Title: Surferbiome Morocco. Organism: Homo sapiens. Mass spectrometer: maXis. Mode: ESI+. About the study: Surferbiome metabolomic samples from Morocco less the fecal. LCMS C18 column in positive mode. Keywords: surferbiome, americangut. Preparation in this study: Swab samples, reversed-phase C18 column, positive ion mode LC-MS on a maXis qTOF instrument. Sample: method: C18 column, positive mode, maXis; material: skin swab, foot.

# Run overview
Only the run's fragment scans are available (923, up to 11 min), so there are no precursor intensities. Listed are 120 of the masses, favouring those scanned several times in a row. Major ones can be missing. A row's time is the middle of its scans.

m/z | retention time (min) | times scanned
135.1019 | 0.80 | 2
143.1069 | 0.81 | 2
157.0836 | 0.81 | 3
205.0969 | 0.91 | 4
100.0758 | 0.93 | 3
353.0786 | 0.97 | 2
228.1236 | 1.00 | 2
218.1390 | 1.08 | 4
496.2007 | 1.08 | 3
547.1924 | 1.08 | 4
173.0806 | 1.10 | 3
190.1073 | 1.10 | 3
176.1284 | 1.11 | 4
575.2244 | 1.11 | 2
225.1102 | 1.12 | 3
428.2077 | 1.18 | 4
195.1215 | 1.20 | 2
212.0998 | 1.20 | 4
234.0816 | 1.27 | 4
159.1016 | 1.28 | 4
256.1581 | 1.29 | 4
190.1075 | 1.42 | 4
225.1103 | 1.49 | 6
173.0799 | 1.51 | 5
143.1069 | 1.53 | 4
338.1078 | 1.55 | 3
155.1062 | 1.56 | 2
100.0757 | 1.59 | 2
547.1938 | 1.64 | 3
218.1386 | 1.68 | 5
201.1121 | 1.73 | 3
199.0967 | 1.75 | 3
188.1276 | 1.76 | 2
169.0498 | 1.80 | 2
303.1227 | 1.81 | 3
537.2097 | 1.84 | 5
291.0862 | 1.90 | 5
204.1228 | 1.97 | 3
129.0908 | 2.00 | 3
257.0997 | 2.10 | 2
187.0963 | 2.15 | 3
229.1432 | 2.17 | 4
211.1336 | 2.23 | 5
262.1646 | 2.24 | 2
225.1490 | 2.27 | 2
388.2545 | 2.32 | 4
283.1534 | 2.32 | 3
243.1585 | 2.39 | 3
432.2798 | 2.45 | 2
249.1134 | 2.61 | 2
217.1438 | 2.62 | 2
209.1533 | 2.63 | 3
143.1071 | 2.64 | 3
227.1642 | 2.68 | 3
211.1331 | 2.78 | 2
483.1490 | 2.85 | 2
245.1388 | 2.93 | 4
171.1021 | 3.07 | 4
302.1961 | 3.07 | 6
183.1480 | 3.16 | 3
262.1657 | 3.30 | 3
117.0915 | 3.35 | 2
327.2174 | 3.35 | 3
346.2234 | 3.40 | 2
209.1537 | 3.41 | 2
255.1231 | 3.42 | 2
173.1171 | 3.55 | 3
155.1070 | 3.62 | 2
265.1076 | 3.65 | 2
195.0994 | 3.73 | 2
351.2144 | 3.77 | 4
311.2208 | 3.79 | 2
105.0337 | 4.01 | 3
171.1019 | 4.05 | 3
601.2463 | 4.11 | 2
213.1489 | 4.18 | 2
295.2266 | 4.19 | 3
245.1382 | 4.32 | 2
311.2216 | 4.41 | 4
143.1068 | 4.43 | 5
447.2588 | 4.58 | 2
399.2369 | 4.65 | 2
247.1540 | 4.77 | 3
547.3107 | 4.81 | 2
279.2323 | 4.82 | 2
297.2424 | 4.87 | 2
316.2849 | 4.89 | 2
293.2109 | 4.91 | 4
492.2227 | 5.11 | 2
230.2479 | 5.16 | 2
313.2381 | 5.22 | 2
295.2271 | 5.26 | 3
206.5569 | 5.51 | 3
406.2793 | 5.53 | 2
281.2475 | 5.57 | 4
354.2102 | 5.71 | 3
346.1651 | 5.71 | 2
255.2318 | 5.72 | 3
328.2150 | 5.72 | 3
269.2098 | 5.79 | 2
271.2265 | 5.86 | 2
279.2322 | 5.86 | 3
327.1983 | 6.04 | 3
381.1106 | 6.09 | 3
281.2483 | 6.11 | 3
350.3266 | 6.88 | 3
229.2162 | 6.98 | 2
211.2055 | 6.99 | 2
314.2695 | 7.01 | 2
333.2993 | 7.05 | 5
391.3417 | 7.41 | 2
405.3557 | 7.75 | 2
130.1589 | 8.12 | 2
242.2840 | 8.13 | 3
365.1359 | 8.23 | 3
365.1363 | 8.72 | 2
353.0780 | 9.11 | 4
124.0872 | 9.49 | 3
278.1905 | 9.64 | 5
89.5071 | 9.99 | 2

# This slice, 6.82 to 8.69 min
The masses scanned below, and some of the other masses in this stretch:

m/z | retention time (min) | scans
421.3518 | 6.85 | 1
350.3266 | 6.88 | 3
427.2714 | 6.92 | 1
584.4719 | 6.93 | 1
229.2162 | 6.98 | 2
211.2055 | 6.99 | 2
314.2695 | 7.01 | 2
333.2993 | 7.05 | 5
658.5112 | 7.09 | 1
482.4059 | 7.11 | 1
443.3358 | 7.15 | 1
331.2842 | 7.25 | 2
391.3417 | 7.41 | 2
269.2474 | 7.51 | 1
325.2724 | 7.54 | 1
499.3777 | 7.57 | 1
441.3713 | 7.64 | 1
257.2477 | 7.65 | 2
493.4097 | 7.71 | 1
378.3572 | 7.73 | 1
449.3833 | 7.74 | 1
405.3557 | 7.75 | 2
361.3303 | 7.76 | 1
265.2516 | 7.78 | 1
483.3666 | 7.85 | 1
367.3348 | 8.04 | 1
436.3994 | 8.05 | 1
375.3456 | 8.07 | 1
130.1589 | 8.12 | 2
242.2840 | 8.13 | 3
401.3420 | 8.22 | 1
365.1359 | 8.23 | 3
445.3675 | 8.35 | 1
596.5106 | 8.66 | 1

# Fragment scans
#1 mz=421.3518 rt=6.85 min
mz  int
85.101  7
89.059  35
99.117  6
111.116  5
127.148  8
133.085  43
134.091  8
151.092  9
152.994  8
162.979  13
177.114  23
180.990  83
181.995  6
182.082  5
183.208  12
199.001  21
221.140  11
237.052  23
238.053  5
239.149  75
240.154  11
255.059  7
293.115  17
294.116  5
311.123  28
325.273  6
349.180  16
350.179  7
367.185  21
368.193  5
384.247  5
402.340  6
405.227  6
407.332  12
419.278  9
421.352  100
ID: C23H49O6+; most likely C23H48O6 as [M+H]+. No structure assigned.

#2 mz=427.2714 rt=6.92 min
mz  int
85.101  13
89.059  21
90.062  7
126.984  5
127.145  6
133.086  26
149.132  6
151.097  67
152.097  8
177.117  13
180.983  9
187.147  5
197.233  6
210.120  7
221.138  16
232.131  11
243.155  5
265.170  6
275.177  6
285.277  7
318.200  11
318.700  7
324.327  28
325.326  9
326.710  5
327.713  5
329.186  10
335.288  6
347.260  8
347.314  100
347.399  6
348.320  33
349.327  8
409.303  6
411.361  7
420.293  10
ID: Best ion formula, uncertain: C20H43O7S+. A better scan would help confirm this.

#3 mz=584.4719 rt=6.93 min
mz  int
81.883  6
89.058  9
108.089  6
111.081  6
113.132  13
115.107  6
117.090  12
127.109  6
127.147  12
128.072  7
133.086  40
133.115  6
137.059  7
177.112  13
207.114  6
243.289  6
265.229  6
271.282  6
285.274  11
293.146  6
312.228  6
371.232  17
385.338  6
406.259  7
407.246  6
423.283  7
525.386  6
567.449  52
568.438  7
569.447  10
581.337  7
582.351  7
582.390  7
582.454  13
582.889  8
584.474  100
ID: Best ion formula, uncertain: C30H66NO9+. A better scan would help confirm this.

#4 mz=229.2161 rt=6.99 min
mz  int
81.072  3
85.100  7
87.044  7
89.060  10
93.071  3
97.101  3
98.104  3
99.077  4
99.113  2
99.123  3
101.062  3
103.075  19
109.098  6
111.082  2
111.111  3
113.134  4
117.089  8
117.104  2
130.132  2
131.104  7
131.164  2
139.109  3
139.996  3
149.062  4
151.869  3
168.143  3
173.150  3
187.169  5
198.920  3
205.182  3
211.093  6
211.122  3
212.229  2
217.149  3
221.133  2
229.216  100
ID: Best ion formula, uncertain: C14H29O2+.

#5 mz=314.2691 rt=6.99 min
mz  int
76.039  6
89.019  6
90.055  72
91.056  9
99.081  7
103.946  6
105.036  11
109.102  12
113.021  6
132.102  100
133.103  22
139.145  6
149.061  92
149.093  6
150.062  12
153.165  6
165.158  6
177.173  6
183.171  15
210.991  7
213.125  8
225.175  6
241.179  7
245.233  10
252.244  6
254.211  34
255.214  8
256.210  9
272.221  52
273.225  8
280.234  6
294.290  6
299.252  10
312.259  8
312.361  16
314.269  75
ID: C18H36NO3+; most likely C18H35NO3 as [M+H]+. No structure assigned. Confidence 0.92.
Chance of each structure for C18H35NO3 [M+H]+: propan-2-yl 2-[dodecanoyl(methyl)amino]acetate, CCCCCCCCCCCC(=O)N(C)CC(=O)OC(C)C: 0.16 | something else: 0.84
Peak formulas, by exact mass: m/z 76.039 C2H6NO2+ | m/z 90.055 C3H8NO2+ | m/z 99.081 C6H11O+ | m/z 105.036 C7H5O+ | m/z 109.102 C8H13+ | m/z 132.102 C6H14NO2+ | m/z 153.165 C11H21+ | m/z 254.211 C15H28NO2+ (C3H8O lost) | m/z 314.269 precursor

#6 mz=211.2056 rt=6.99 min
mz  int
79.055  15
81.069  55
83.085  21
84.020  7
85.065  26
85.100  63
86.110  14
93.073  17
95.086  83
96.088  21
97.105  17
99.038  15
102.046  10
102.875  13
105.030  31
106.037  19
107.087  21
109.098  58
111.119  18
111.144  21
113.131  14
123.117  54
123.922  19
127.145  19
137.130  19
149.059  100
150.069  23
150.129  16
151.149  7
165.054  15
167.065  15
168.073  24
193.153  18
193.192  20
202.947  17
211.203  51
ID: By mass alone: 83.085 C6H11+.

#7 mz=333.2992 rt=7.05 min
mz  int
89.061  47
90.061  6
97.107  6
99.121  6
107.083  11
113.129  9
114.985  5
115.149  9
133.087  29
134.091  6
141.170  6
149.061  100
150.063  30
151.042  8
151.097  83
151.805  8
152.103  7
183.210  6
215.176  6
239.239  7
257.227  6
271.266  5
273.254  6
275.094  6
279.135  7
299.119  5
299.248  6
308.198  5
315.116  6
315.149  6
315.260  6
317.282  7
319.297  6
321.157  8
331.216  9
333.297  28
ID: Best ion formula, uncertain: C19H41O4+. Confidence 0.58.
Chance of each structure for C19H40O4 [M+H]+: 2-[2-(2-tridecoxyethoxy)ethoxy]ethanol, CCCCCCCCCCCCCOCCOCCOCCO: 0.38 | something else: 0.62
Peak formulas, by exact mass: m/z 115.149 C8H19+ | m/z 151.097 C6H15O4+ | m/z 239.239 C16H31O+ | m/z 271.266 C17H35O2+ (C2H6O2 lost)

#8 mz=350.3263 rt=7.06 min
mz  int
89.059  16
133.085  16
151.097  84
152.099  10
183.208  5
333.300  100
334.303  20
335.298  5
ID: C19H44NO4+; most likely C19H40O4 as [M+NH4]+. No structure assigned. Confidence 0.94.
Chance of each structure for C19H40O4 [M+NH4]+: 2-[2-(2-tridecoxyethoxy)ethoxy]ethanol, CCCCCCCCCCCCCOCCOCCOCCO: 0.50 | something else: 0.50
Peak formulas, by exact mass: m/z 151.097 C6H15O4+ | m/z 333.300 C19H41O4+ (NH3 lost)

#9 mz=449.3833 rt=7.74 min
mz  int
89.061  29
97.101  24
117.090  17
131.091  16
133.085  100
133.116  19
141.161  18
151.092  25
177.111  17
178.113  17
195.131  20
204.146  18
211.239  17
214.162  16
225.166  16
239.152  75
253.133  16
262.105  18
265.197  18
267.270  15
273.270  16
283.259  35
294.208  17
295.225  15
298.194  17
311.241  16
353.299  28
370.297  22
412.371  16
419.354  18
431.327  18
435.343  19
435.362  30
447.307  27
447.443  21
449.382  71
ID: By mass alone: 97.101 C7H13+, 89.061 C4H9O2+. Often a marker: 89.061 (polyethylene glycol unit); isomers are possible.

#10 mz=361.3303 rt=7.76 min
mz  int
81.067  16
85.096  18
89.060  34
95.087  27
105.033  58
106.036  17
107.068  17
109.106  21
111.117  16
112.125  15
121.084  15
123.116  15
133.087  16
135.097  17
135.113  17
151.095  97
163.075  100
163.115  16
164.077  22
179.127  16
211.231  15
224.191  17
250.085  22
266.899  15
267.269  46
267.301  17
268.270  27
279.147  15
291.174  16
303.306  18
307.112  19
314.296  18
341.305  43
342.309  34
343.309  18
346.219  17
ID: By mass alone: 111.117 C8H15+, 95.087 C7H11+, 89.060 C4H9O2+. Often a marker: 89.060 (polyethylene glycol unit); isomers are possible.

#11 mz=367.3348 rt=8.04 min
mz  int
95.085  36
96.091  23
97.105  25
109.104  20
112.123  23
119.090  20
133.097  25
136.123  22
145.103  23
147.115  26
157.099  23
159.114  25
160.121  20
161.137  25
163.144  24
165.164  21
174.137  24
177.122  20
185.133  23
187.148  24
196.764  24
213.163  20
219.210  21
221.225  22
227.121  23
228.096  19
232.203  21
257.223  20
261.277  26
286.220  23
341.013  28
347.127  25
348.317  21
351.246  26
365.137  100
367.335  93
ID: By mass alone: 163.144 C7H19N2O2+, 145.103 C11H13+, 133.097 C5H13N2O2+.

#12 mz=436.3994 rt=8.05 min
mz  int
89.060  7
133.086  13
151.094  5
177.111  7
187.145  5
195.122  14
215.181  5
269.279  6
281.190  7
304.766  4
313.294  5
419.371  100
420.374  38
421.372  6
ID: Mass differences fit NH3 to 419.371. By mass alone: 89.060 C4H9O2+.

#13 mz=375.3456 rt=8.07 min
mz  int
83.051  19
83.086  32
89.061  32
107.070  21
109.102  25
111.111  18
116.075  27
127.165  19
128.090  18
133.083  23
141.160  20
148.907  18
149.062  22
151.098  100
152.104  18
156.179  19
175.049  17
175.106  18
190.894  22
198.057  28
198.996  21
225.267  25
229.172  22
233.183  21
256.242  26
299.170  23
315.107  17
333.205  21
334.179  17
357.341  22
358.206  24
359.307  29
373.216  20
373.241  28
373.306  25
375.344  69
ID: By mass alone: 107.070 C4H11O3+, 89.061 C4H9O2+, 83.086 C6H11+, 83.051 C5H7O+. Often a marker: 89.061 (polyethylene glycol unit); isomers are possible.

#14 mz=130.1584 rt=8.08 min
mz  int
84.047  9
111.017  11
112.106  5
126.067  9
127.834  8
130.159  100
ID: Best ion formula, uncertain: C8H20N+. A better scan would help confirm this.

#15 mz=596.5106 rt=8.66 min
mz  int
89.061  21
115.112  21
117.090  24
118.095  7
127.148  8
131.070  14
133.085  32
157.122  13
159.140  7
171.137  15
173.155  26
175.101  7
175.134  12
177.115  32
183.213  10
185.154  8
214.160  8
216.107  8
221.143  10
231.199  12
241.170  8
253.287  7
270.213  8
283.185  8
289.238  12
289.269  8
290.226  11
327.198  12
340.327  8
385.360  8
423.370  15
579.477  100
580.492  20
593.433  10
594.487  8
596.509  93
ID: By mass alone: 127.148 C9H19+, 89.061 C4H9O2+. Often a marker: 89.061 (polyethylene glycol unit); isomers are possible.

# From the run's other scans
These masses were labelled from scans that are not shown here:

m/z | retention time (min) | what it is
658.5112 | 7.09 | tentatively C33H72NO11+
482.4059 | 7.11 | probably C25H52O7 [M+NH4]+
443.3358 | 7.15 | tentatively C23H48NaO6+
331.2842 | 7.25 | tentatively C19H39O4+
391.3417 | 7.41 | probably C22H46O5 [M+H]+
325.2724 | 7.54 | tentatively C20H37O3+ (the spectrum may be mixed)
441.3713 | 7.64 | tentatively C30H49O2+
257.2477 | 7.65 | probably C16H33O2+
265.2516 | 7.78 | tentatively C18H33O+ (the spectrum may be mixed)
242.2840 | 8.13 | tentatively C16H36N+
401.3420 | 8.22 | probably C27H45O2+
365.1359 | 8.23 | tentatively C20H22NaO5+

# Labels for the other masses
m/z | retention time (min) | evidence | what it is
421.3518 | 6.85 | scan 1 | probably C23H48O6 [M+H]+
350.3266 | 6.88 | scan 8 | probably C19H40O4 [M+NH4]+
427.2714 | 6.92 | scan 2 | tentatively C20H43O7S+
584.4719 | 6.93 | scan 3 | tentatively C30H66NO9+
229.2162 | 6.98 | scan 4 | tentatively C14H29O2+
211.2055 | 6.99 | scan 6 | unassigned
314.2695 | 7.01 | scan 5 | probably C18H35NO3 [M+H]+
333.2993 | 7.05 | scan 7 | tentatively C19H41O4+
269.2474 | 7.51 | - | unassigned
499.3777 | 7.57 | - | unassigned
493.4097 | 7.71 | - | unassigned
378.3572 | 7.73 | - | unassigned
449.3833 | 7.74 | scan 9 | unassigned
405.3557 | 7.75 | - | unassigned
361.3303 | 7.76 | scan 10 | unassigned
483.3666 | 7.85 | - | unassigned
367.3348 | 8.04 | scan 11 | unassigned
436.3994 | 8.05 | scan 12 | unassigned
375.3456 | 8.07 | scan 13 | unassigned
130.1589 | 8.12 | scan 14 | tentatively C8H20N+
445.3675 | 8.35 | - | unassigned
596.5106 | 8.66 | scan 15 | unassigned